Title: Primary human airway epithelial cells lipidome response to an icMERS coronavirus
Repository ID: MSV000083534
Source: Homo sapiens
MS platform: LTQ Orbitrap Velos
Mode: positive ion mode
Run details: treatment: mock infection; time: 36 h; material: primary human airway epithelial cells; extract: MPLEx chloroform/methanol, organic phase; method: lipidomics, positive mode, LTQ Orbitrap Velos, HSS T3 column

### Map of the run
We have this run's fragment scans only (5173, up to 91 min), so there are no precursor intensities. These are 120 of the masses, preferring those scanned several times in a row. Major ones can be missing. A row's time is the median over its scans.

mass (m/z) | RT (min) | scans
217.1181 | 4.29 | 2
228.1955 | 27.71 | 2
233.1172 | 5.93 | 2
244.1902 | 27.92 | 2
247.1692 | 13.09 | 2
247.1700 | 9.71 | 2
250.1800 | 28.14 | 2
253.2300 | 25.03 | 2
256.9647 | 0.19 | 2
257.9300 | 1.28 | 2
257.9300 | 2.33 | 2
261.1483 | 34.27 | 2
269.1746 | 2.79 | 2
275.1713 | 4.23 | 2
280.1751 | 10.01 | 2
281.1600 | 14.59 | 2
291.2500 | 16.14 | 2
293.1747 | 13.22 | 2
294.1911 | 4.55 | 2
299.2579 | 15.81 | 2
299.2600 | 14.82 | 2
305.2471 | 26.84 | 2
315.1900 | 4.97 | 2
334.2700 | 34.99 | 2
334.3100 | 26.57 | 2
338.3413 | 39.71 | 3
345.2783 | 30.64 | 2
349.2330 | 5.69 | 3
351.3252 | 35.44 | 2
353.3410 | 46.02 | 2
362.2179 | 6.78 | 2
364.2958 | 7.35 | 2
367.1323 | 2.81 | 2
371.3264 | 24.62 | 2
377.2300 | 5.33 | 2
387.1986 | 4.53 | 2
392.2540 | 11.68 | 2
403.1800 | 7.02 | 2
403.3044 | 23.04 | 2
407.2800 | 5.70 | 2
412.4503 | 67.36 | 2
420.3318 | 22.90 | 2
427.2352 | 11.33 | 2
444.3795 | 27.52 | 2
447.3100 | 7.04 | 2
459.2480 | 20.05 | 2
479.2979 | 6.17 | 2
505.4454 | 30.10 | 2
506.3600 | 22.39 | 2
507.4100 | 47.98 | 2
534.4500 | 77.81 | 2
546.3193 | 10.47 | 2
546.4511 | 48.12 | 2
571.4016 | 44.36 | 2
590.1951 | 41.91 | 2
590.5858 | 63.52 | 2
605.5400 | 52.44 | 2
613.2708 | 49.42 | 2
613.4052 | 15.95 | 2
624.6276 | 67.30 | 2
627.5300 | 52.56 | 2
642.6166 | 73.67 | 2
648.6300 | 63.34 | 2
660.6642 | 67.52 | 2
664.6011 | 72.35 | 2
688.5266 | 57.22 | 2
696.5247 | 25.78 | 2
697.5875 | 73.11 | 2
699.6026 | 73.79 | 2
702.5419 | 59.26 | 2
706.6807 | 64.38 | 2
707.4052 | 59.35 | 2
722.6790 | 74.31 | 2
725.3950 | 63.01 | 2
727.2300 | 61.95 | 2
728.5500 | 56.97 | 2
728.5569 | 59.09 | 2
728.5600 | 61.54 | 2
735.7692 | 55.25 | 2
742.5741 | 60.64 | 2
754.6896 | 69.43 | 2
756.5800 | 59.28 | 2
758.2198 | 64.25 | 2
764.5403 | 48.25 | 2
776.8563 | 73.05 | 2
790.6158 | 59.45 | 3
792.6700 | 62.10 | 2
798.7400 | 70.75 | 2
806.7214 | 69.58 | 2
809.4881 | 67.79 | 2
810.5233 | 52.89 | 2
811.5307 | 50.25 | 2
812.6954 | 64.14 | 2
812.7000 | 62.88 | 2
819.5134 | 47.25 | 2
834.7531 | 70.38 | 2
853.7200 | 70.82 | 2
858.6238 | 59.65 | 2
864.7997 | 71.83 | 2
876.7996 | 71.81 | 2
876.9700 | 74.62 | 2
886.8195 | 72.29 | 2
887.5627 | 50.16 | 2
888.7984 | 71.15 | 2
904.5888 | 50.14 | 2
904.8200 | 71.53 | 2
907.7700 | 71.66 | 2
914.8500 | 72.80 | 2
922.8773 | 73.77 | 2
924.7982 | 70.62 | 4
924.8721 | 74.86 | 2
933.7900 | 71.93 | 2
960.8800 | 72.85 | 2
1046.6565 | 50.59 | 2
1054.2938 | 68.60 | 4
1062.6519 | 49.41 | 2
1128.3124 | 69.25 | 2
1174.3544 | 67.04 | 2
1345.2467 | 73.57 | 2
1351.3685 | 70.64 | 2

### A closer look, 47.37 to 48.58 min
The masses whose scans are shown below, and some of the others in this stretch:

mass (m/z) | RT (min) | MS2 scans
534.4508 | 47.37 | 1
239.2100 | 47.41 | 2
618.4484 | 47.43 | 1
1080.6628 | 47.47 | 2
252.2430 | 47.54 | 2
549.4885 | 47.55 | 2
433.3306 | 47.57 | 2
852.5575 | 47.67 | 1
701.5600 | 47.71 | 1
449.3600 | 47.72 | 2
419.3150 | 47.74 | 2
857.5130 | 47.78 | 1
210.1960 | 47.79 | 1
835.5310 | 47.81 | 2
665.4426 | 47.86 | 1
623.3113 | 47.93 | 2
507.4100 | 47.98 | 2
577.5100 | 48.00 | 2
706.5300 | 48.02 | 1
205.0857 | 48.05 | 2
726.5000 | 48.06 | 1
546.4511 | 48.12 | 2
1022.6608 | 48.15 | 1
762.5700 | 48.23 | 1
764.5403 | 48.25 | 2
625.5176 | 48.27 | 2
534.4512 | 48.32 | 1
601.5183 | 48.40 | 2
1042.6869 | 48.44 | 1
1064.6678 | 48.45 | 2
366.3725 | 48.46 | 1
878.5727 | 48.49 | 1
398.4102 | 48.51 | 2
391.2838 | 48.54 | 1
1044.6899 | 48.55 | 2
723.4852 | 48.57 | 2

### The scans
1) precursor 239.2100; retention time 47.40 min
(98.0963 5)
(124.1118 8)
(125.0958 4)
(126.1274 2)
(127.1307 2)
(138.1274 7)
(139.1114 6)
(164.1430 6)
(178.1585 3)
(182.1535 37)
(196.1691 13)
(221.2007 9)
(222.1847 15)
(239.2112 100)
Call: Composition C14H27N2O+; not identified further.
Peak assignments: m/z 98.0963 C6H12N+; m/z 124.1118 C8H14N+; m/z 125.0958 C8H13O+; m/z 126.1274 C8H16N+; m/z 138.1274 C9H16N+; m/z 139.1114 C9H15O+; m/z 164.1430 C11H18N+; m/z 178.1585 C12H20N+; m/z 182.1535 C11H20NO+; m/z 196.1691 C12H22NO+; m/z 221.2007 C14H25N2+; m/z 222.1847 C14H24NO+; m/z 239.2112 C14H27N2O+ (precursor)

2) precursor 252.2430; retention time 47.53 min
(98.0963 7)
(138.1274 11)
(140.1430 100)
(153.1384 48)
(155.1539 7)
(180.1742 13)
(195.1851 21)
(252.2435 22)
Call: C15H30N3+; most likely C15H29N3 as [M+H]+. No structure assigned.
Peak assignments: m/z 98.0963 C6H12N+; m/z 138.1274 C9H16N+; m/z 140.1430 C9H18N+; m/z 153.1384 C9H17N2+; m/z 155.1539 C9H19N2+; m/z 180.1742 C12H22N+; m/z 195.1851 C12H23N2+; m/z 252.2435 C15H30N3+ (precursor)

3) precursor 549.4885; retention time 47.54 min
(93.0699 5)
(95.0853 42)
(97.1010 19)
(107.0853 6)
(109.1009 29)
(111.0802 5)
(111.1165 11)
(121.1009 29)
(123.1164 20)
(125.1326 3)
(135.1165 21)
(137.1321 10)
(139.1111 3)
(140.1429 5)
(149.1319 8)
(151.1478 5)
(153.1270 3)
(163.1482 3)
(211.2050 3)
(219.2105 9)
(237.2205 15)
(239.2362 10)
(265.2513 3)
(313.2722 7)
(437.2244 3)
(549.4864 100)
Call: C35H65O4+; most likely C35H66O5 as [M+H-H2O]+. No structure assigned. Likely class: Glycerolipids.
Peak assignments: m/z 93.0699 C7H9+; m/z 95.0853 C7H11+; m/z 97.1010 C7H13+; m/z 107.0853 C8H11+; m/z 109.1009 C8H13+; m/z 111.0802 C7H11O+; m/z 111.1165 C8H15+; m/z 121.1009 C9H13+; m/z 123.1164 C9H15+; m/z 125.1326 C9H17+; m/z 135.1165 C10H15+; m/z 137.1321 C10H17+; m/z 139.1111 C9H15O+; m/z 149.1319 C11H17+; m/z 151.1478 C11H19+; m/z 153.1270 C10H17O+; m/z 163.1482 C12H19+; m/z 211.2050 C14H27O+; m/z 219.2105 C16H27+; m/z 237.2205 C16H29O+; m/z 239.2362 C16H31O+; m/z 265.2513 C18H33O+; m/z 313.2722 C19H37O3+; m/z 549.4864 C35H65O4+ (precursor)

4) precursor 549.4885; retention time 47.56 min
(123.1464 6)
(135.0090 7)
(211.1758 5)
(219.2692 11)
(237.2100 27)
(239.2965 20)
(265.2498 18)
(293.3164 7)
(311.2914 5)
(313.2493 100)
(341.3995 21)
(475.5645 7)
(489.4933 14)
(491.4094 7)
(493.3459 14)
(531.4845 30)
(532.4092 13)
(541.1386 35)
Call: Composition C35H65O4+; not identified further. This scan alone may not settle the call. Much of the strong signal is not assigned to this ion.

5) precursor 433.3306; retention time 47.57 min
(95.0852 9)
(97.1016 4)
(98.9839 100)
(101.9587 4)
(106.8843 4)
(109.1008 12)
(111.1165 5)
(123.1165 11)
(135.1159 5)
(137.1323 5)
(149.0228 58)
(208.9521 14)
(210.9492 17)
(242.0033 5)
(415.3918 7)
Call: Best ion formula, uncertain: C27H45O4+.

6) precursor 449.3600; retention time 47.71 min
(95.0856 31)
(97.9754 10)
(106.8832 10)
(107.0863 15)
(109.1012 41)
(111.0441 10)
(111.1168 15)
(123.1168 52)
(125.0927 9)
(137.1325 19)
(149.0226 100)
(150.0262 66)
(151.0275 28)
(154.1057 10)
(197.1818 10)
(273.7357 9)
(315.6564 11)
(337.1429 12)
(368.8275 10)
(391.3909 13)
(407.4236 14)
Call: By mass alone: 137.1325 C10H17+, 123.1168 C9H15+, 111.1168 C8H15+, 111.0441 C6H7O2+, 109.1012 C8H13+, 95.0856 C7H11+.

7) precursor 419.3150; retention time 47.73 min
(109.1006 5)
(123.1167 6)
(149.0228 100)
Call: C26H43O4+; most likely C26H42O4 as [M+H]+. No structure assigned. Likely class: Benzene and substituted derivatives.
Peak assignments: m/z 109.1006 C8H13+; m/z 123.1167 C9H15+; m/z 149.0228 C8H5O3+

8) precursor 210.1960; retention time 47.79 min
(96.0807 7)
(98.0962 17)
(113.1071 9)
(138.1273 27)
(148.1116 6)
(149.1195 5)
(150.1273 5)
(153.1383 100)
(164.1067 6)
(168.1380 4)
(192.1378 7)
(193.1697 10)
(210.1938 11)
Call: C12H24N3+; most likely C12H23N3 as [M+H]+. No structure assigned.
Peak assignments: m/z 96.0807 C6H10N+; m/z 98.0962 C6H12N+; m/z 113.1071 C6H13N2+; m/z 138.1273 C9H16N+; m/z 150.1273 C10H16N+; m/z 153.1383 C9H17N2+; m/z 193.1697 C12H21N2+; m/z 210.1938 C12H24N3+ (precursor)

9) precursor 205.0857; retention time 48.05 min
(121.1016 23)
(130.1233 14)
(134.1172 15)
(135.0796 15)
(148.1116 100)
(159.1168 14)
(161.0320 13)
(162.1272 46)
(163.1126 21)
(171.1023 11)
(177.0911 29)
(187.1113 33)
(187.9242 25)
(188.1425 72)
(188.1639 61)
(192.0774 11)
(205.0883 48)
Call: Best ion formula, uncertain: C12H13O3+. This spectrum alone may not be enough to confirm it.

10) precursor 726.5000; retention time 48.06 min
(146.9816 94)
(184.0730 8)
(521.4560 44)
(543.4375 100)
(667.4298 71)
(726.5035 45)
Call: C38H74NNaO8P+; most likely C38H74NO8P as [M+Na]+. No structure assigned.
Peak assignments: m/z 146.9816 C2H5NaO4P+; m/z 521.4560 C33H61O4+; m/z 667.4298 C35H65NaO8P+; m/z 726.5035 C38H74NNaO8P+ (precursor)

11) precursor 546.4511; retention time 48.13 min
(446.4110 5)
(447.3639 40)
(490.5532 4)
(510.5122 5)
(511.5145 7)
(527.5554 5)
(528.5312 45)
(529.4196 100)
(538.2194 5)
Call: Best ion formula, uncertain: C34H60NO4+.

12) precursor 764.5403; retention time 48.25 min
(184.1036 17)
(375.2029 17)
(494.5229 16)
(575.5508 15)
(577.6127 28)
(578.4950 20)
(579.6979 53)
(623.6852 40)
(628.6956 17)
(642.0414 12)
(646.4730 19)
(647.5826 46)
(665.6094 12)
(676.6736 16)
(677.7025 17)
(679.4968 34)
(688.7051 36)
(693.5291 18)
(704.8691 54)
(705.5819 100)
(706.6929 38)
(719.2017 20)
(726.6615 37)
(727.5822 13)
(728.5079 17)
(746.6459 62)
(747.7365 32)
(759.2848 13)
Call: Best ion formula, uncertain: C40H79NO10P+. This scan alone may not settle the call.

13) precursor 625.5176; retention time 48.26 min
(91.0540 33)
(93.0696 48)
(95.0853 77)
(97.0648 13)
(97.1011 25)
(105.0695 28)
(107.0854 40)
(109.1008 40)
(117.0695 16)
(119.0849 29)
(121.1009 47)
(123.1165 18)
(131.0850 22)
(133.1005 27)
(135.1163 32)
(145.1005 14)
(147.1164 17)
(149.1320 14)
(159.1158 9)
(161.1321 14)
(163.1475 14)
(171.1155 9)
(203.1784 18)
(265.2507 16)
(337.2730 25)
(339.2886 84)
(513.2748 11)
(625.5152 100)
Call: C41H69O4+; most likely C41H70O5 as [M+H-H2O]+. No structure assigned. Likely class: Glycerolipids.
Peak assignments: m/z 91.0540 C7H7+; m/z 93.0696 C7H9+; m/z 95.0853 C7H11+; m/z 97.0648 C6H9O+; m/z 97.1011 C7H13+; m/z 105.0695 C8H9+; m/z 107.0854 C8H11+; m/z 109.1008 C8H13+; m/z 117.0695 C9H9+; m/z 119.0849 C9H11+; m/z 121.1009 C9H13+; m/z 123.1165 C9H15+; m/z 131.0850 C10H11+; m/z 133.1005 C10H13+; m/z 135.1163 C10H15+; m/z 145.1005 C11H13+; m/z 147.1164 C11H15+; m/z 149.1320 C11H17+; m/z 159.1158 C12H15+; m/z 161.1321 C12H17+; m/z 163.1475 C12H19+; m/z 171.1155 C13H15+; m/z 203.1784 C15H23+; m/z 265.2507 C18H33O+; m/z 337.2730 C21H37O3+; m/z 339.2886 C21H39O3+; m/z 625.5152 C41H69O4+ (precursor)

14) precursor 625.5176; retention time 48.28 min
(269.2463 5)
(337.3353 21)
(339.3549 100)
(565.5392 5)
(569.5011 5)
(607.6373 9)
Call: Composition C41H69O4+; not identified further. This scan alone may not settle the call. Much of the strong signal is not assigned to this ion.

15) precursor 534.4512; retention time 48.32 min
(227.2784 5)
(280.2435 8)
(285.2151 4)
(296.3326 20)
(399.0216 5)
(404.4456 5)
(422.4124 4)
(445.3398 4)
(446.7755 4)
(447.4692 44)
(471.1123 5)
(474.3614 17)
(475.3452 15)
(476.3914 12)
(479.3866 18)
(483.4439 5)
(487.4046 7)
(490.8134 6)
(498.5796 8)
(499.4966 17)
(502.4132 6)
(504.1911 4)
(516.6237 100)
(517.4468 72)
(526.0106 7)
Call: Best ion formula, uncertain: C33H60NO4+.

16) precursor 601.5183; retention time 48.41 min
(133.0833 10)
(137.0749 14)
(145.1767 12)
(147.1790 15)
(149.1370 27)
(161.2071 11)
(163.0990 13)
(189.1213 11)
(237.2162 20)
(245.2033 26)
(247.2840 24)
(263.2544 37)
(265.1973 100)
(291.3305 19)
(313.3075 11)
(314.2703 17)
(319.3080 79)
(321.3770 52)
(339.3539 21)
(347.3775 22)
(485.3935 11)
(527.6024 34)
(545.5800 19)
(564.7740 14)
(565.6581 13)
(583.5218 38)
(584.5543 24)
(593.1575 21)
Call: Best ion formula, uncertain: C39H69O4+. This scan alone may not settle the call.

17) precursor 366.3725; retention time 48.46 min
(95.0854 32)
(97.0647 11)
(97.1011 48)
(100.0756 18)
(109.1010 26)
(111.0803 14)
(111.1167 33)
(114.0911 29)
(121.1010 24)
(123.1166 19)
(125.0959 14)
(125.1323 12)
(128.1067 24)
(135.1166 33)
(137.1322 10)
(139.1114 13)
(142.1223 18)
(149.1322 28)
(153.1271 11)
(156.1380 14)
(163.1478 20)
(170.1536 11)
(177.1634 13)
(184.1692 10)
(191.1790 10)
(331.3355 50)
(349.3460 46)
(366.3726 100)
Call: C24H48NO+; most likely C24H47NO as [M+H]+. No structure assigned. Likely class: Fatty Acyls.
Peak assignments: m/z 95.0854 C7H11+; m/z 97.0647 C6H9O+; m/z 97.1011 C7H13+; m/z 100.0756 C5H10NO+; m/z 109.1010 C8H13+; m/z 111.0803 C7H11O+; m/z 111.1167 C8H15+; m/z 114.0911 C6H12NO+; m/z 121.1010 C9H13+; m/z 123.1166 C9H15+; m/z 125.0959 C8H13O+; m/z 125.1323 C9H17+; m/z 128.1067 C7H14NO+; m/z 135.1166 C10H15+; m/z 137.1322 C10H17+; m/z 139.1114 C9H15O+; m/z 142.1223 C8H16NO+; m/z 149.1322 C11H17+; m/z 153.1271 C10H17O+; m/z 156.1380 C9H18NO+; m/z 163.1478 C12H19+; m/z 170.1536 C10H20NO+; m/z 177.1634 C13H21+; m/z 184.1692 C11H22NO+; m/z 191.1790 C14H23+; m/z 331.3355 C24H43+; m/z 349.3460 C24H45O+; m/z 366.3726 C24H48NO+ (precursor)

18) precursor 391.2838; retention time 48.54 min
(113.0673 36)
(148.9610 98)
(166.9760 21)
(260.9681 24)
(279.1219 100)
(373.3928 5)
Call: Best ion formula, uncertain: C24H39O4+. This scan alone may not settle the call. Much of the strong signal is not assigned to this ion.

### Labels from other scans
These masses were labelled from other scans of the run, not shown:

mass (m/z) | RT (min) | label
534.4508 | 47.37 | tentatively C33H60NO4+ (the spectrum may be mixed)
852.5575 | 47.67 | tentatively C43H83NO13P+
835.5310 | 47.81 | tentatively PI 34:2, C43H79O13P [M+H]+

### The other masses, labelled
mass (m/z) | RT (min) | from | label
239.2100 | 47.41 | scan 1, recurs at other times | C14H27N2O+ (perhaps background, or a peak's tail)
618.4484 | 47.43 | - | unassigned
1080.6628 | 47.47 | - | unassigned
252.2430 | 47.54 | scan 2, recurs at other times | probably C15H29N3 [M+H]+ (perhaps background, or a peak's tail)
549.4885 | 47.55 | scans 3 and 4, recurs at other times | probably C35H66O5 [M+H-H2O]+ (perhaps background, or a peak's tail)
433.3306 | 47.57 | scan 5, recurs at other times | tentatively C27H45O4+ (perhaps background, or a peak's tail)
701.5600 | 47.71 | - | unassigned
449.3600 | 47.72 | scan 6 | unassigned
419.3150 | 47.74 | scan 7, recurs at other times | probably C26H42O4 [M+H]+ (perhaps background, or a peak's tail)
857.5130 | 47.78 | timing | probably [M+Na]+ of the molecule that gives 835.5310 (tentatively PI 34:2)
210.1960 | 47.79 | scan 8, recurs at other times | probably C12H23N3 [M+H]+ (perhaps background, or a peak's tail)
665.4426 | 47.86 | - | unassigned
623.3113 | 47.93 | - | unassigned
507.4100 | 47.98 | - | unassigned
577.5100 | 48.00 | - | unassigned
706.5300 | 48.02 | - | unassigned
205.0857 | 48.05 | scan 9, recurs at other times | tentatively C12H13O3+ (perhaps background, or a peak's tail)
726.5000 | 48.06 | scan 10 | probably C38H74NO8P [M+Na]+
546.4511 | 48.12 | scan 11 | tentatively C34H60NO4+
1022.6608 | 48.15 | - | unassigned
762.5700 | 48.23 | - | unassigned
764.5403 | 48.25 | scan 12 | tentatively C40H79NO10P+
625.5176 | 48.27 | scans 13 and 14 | probably C41H70O5 [M+H-H2O]+
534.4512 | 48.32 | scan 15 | tentatively C33H60NO4+
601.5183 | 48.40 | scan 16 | tentatively C39H69O4+
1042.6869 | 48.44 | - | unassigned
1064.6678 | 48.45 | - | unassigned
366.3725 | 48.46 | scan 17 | probably C24H47NO [M+H]+
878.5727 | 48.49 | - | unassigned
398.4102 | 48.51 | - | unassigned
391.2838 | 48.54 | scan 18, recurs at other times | tentatively C24H39O4+ (the spectrum may be mixed) (perhaps background, or a peak's tail)
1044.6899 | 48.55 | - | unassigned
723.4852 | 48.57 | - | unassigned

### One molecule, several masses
- At 47.81 min, 2 masses probably come from one molecule, tentatively PI 34:2 (C43H79O13P): 835.5310 [M+H]+ and 857.5130 [M+Na]+.